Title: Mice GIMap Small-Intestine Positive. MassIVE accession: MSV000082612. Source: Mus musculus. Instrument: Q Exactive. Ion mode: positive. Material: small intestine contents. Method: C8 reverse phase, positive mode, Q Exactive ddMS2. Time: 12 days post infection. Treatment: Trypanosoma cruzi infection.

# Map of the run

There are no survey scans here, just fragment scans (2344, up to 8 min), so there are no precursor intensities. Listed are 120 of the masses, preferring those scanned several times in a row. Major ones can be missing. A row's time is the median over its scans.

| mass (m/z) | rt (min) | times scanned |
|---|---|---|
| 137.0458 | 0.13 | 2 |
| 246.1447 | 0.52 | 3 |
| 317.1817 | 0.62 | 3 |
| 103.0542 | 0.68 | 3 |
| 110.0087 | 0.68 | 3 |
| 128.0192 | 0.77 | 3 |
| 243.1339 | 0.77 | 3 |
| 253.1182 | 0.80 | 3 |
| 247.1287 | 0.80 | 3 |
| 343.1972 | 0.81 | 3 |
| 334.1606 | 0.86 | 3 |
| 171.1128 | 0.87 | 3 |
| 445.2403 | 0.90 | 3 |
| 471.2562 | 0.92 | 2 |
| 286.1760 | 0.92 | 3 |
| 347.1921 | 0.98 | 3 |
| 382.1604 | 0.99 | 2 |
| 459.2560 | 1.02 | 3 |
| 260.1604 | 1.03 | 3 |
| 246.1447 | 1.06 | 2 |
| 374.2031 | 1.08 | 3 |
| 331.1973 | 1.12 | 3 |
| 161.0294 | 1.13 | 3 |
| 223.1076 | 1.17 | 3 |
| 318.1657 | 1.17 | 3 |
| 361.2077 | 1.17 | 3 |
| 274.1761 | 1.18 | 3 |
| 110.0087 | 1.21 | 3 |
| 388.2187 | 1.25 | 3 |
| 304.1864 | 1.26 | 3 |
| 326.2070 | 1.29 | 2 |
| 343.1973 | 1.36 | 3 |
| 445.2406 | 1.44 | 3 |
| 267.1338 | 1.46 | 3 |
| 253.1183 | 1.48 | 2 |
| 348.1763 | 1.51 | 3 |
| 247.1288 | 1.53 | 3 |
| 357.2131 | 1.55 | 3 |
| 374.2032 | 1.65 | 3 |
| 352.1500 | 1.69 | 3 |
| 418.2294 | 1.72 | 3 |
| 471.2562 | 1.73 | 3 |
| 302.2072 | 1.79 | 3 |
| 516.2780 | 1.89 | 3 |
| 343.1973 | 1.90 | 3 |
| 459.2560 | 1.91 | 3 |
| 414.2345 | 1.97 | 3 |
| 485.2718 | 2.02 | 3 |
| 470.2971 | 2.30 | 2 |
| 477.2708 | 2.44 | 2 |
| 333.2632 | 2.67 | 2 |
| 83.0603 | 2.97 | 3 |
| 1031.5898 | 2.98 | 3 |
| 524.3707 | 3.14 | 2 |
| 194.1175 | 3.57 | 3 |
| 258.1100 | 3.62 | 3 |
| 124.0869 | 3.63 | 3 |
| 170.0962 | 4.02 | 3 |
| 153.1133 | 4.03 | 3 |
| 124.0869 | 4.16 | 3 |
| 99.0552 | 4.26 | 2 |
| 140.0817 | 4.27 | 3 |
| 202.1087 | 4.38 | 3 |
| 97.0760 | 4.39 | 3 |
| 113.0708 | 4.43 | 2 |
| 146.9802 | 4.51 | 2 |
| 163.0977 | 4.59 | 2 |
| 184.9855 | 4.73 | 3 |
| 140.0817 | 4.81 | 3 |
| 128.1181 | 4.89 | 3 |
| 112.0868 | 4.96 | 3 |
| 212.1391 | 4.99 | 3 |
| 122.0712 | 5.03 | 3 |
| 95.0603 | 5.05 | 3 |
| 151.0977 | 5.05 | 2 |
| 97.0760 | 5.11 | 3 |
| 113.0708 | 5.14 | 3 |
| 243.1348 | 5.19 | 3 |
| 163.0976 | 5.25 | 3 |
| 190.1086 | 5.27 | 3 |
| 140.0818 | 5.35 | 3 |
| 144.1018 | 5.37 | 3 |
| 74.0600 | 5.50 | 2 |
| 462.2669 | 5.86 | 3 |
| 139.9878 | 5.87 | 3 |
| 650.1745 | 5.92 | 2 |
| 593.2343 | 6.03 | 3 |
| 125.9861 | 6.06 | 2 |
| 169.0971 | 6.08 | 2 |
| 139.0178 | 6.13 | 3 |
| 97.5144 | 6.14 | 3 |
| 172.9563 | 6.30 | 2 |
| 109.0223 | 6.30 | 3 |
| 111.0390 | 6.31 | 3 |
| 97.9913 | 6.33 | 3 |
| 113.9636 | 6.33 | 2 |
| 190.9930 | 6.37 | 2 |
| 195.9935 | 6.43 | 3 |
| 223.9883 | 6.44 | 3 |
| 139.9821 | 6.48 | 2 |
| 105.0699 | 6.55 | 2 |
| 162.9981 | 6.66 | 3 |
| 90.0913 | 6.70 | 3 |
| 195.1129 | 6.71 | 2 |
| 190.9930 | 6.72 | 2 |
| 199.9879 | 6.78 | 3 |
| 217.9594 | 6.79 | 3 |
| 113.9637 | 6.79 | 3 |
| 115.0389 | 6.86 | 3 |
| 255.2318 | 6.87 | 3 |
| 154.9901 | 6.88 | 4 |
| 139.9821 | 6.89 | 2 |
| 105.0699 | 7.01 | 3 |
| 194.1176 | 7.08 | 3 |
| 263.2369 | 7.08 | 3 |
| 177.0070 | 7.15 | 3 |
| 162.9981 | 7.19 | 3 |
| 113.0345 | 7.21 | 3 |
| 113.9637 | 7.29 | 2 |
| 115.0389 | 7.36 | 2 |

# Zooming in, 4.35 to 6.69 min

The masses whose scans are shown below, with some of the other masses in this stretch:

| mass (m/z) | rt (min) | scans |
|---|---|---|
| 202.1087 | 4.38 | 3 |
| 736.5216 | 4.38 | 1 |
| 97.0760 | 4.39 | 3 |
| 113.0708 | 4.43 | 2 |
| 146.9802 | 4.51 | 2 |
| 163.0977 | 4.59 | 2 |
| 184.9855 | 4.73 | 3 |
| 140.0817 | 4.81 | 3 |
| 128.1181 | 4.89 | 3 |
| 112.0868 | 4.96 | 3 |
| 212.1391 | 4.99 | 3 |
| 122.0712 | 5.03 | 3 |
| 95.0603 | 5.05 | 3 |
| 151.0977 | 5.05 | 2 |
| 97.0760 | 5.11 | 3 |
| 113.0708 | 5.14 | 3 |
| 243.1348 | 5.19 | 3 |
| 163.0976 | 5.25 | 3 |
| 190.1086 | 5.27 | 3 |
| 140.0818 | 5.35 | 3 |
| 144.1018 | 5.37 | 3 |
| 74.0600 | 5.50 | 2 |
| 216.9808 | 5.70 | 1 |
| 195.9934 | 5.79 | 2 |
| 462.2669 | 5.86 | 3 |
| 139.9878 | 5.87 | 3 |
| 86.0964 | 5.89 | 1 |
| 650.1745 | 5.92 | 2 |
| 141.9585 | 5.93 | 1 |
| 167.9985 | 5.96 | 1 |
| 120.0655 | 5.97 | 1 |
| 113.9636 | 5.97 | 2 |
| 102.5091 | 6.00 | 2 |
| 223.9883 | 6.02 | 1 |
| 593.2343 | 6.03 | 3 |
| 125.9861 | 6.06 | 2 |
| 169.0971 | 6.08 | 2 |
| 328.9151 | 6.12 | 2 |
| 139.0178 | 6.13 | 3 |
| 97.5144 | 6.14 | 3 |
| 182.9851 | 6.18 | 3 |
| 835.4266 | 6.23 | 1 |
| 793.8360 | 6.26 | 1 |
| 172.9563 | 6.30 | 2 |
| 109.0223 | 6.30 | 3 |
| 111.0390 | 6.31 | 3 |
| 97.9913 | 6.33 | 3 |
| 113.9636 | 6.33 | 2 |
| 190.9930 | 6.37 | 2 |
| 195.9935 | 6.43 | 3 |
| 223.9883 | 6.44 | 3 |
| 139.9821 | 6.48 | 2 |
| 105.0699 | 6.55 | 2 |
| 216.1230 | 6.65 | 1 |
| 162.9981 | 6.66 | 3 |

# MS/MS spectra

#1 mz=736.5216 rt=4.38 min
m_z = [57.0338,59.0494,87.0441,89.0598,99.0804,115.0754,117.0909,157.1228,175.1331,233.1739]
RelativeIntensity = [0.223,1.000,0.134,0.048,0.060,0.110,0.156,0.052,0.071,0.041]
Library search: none. Formula candidates: C38H74NO12+ 0.10. Small ions: 157.1228 C9H17O2+, 117.0909 C6H13O2+, 115.0754 C6H11O2+, 99.0804 C6H11O+, 87.0441 C4H7O2+, 59.0494 C3H7O+, 57.0338 C3H5O+.

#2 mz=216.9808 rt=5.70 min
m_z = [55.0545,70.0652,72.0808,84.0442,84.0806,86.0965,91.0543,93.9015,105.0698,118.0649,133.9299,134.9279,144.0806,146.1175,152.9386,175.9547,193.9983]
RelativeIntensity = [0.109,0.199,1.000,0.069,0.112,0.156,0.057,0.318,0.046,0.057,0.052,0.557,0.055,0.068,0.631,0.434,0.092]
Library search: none. No formula scored well.

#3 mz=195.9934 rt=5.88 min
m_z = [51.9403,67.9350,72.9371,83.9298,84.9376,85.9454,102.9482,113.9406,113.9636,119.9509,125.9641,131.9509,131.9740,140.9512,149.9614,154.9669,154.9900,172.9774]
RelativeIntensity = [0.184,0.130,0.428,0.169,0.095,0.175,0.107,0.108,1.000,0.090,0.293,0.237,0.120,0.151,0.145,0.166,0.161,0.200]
Likely inorganic or metal-containing ion. (p = 0.80)

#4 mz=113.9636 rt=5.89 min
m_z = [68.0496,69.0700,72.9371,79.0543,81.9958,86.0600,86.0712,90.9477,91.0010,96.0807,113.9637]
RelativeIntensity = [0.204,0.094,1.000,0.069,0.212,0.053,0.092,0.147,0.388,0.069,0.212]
Probably not a sample metabolite as such: iron adduct ion, FeC2H4NO+. (p = 0.97)

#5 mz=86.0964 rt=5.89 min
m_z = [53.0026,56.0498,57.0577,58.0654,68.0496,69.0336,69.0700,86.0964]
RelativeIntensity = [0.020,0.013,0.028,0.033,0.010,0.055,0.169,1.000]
C5H12N+; most likely C5H11N as [M+H]+. No structure assigned. (p = 0.80).
Assigned peaks: 56.0498 C3H6N+ (C2H6 lost); 58.0654 C3H8N+ (C2H4 lost); 69.0700 C5H9+ (NH3 lost); 86.0964 C5H12N+ (precursor)

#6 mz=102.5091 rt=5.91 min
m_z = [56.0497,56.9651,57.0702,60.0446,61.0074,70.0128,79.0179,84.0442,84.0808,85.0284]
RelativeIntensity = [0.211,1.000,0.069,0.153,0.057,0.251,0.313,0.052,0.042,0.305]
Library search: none. No formula scored well.

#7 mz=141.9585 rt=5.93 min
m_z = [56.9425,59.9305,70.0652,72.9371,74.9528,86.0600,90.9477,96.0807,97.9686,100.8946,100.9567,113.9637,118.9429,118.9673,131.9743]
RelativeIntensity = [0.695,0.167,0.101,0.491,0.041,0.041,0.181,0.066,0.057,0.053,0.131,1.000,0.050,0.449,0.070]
Likely inorganic or metal-containing ion. (p = 0.80)

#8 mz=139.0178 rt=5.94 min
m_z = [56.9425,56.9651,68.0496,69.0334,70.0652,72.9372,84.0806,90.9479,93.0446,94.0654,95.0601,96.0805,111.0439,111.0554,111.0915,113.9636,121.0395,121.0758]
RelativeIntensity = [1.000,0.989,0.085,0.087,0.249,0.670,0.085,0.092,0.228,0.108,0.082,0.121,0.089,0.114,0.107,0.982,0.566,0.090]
Likely inorganic or metal-containing ion. (p = 0.80)

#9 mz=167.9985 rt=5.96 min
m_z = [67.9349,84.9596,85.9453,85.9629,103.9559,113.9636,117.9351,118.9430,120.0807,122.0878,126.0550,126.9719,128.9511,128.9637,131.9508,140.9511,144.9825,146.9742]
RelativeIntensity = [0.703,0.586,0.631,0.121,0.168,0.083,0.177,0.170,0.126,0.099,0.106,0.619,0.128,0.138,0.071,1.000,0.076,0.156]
Likely inorganic or metal-containing ion. (p = 0.80)

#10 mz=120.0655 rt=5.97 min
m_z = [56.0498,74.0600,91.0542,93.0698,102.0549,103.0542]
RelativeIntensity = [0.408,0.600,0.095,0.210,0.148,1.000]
C4H10NO3+; most likely C4H9NO3 as [M+H]+. No structure assigned.

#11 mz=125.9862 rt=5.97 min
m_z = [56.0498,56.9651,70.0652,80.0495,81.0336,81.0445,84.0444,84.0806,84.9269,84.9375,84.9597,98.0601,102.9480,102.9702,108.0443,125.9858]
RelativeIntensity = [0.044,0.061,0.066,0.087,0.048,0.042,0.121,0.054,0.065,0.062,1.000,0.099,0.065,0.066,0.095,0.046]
Probably not a sample metabolite as such: calcium adduct ion, CaC3H4NO2+. (p = 0.65)

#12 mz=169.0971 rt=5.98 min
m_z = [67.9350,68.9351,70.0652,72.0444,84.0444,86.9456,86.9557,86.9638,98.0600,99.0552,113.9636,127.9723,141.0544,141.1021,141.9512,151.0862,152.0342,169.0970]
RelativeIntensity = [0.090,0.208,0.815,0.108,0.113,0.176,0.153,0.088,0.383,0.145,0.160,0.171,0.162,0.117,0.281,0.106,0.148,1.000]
Tentatively Cyclo(-Ala-Pro), CC1N=C(O)C2CCCN2C1=O (C8H12N2O2, [M+H]+). (p = 0.51).
Assigned peaks: 70.0652 C4H8N+ (C4H5NO2 lost); 72.0444 C3H6NO+ (C5H7NO lost); 84.0444 C4H6NO+ (C4H7NO lost); 98.0600 C5H8NO+ (C3H5NO lost); 99.0552 C4H7N2O+ (C4H6O lost); 141.1021 C7H13N2O+ (CO lost); 151.0862 C8H11N2O+ (H2O lost); 169.0970 C8H13N2O2+ (precursor)
Candidates for C8H12N2O2 [M+H]+, with the chance of each: Cyclo(-Ala-Pro), CC1N=C(O)C2CCCN2C1=O (51%); N-prop-2-enoylpyrrolidine-2-carboxamide, C=CC(=O)NC(=O)C1CCCN1 (4%); none of these (45%)

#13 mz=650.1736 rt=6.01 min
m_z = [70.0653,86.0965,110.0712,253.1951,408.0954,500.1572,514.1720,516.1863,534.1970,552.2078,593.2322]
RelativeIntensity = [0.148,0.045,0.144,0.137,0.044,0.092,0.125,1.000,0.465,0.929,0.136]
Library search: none. No formula scored well. Small ions: 110.0712 C5H8N3+, 70.0653 C4H8N+.

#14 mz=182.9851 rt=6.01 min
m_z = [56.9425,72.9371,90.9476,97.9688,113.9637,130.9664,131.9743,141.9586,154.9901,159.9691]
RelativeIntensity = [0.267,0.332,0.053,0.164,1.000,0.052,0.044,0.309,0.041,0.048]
Likely inorganic or metal-containing ion. (p = 0.80)

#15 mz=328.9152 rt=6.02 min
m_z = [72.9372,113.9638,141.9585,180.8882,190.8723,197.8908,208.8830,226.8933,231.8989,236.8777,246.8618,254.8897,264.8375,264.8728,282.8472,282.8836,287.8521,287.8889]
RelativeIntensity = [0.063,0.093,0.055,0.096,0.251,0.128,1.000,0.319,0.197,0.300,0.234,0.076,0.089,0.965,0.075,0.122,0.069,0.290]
Likely inorganic or metal-containing ion. (p = 0.80)

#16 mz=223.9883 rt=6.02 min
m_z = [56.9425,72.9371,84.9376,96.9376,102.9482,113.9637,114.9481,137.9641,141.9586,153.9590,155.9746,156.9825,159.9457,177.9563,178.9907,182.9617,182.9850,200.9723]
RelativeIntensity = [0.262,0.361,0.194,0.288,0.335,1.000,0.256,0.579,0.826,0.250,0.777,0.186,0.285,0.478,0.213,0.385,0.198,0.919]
Likely inorganic or metal-containing ion. (p = 0.80)

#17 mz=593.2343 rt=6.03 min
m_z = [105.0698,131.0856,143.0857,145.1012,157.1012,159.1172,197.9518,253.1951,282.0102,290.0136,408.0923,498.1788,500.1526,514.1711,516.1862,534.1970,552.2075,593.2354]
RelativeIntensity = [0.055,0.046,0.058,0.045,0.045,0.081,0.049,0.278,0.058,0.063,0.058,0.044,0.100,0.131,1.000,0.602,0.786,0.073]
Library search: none. Formula candidates: C28H37N2O12+ 0.66. Top candidate: [M+H]+ of C28H36N2O12. If C28H37N2O12+: peaks explained: 552.2075 C26H34NO12+, 534.1970 C26H32NO11+, 516.1862 C26H30NO10+, 514.1711 C26H28NO10+, 408.0923 C18H18NO10+, 290.0136 C9H8NO10+, 253.1951 C19H25+, 159.1172 C12H15+, 157.1012 C12H13+, 145.1012 C11H13+, 143.0857 C11H11+, 131.0856 C10H11+, 105.0698 C8H9+.

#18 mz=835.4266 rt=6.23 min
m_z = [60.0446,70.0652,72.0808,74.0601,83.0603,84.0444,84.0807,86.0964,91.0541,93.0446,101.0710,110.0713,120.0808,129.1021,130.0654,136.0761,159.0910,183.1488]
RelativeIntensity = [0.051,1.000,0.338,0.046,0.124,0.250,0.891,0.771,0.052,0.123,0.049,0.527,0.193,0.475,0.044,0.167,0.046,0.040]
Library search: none. No formula scored well. Small ions: 136.0761 C8H10NO+, 129.1021 C6H13N2O+, 120.0808 C8H10N+, 110.0713 C5H8N3+, 93.0446 C5H5N2+, 91.0541 C7H7+, 86.0964 C5H12N+, 84.0807 C5H10N+, 84.0444 C4H6NO+, 83.0603 C4H7N2+, 72.0808 C4H10N+, 70.0652 C4H8N+, 60.0446 C2H6NO+. Often a marker: 136.0761 (tyrosine immonium), 120.0808 (phenylalanine immonium), 110.0713 (histidine immonium); isomers are possible.

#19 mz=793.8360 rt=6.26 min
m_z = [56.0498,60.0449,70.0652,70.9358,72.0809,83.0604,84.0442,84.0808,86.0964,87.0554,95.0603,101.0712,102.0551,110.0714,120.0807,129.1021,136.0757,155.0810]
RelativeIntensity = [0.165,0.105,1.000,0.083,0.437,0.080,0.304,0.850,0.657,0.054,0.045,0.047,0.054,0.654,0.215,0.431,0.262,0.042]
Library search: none. No formula scored well. Small ions: 136.0757 C8H10NO+, 129.1021 C6H13N2O+, 120.0807 C8H10N+, 110.0714 C5H8N3+, 102.0551 C4H8NO2+, 87.0554 C3H7N2O+, 86.0964 C5H12N+, 84.0808 C5H10N+, 84.0442 C4H6NO+, 83.0604 C4H7N2+, 72.0809 C4H10N+, 70.0652 C4H8N+, 60.0449 C2H6NO+, 56.0498 C3H6N+. Often a marker: 136.0757 (tyrosine immonium), 120.0807 (phenylalanine immonium), 110.0714 (histidine immonium); isomers are possible.

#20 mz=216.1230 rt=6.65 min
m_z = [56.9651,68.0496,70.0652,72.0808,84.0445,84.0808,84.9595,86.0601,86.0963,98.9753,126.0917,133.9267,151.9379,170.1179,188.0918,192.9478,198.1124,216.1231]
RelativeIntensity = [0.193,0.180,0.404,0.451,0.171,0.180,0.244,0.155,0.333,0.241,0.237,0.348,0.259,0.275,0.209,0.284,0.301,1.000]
C10H18NO4+; most likely C10H17NO4 as [M+H]+. No structure assigned. (p = 0.74).
Assigned peaks: 68.0496 C4H6N+; 70.0652 C4H8N+; 72.0808 C4H10N+; 84.0445 C4H6NO+; 84.0808 C5H10N+; 86.0601 C4H8NO+; 86.0963 C5H12N+; 126.0917 C7H12NO+ (C3H6O3 lost); 170.1179 C9H16NO2+ (CH2O2 lost); 188.0918 C8H14NO4+ (C2H4 lost); 198.1124 C10H16NO3+ (H2O lost); 216.1231 C10H18NO4+ (precursor)

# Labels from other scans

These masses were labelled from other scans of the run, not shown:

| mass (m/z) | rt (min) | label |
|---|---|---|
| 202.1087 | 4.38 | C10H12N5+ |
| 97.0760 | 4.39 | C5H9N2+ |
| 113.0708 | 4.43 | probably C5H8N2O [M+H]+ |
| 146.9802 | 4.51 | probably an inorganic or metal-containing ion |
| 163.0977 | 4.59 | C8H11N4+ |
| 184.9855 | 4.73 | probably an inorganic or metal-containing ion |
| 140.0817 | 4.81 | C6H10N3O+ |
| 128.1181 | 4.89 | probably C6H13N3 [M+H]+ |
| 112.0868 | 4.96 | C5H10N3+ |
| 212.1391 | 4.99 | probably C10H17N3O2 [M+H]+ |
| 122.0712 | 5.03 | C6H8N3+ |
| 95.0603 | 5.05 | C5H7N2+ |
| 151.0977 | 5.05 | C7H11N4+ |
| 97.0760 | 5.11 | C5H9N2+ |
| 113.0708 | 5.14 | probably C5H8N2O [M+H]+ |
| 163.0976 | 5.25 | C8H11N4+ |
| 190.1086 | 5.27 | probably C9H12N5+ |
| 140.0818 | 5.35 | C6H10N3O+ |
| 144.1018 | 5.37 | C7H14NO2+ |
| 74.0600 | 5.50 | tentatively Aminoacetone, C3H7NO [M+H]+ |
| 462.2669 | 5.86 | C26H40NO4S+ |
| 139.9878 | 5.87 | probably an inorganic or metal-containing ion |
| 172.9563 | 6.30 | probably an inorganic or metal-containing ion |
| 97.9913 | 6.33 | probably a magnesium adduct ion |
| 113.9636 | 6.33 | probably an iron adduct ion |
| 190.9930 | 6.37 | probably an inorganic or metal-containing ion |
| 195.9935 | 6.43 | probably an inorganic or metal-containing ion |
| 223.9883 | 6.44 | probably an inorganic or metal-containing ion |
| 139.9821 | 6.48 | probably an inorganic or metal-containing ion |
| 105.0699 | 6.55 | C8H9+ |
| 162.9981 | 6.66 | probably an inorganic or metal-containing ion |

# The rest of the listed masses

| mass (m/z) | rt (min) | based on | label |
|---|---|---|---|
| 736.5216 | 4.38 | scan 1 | unknown |
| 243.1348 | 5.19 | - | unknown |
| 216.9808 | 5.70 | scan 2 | unknown |
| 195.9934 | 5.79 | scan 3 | probably an inorganic or metal-containing ion |
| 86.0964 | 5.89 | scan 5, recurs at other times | probably C5H11N [M+H]+ (perhaps background, or a peak's tail) |
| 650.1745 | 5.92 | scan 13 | unknown |
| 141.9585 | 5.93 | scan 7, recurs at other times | probably an inorganic or metal-containing ion (perhaps background, or a peak's tail) |
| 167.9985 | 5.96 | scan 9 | probably an inorganic or metal-containing ion |
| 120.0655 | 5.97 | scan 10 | probably C4H9NO3 [M+H]+ |
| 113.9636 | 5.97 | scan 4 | probably an iron adduct ion |
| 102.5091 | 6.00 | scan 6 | unknown |
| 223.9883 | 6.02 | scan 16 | probably an inorganic or metal-containing ion |
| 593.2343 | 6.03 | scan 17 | unknown |
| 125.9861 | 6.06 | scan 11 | probably a calcium adduct ion |
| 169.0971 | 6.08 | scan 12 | tentatively Cyclo(-Ala-Pro), C8H12N2O2 [M+H]+ |
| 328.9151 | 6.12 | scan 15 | probably an inorganic or metal-containing ion |
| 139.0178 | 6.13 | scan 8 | probably an inorganic or metal-containing ion |
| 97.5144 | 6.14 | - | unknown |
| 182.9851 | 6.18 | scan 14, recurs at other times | probably an inorganic or metal-containing ion (perhaps background, or a peak's tail) |
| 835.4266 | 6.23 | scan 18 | unknown |
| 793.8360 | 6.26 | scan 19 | unknown |
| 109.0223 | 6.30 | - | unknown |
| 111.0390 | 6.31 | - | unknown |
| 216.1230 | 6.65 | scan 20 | probably C10H17NO4 [M+H]+ |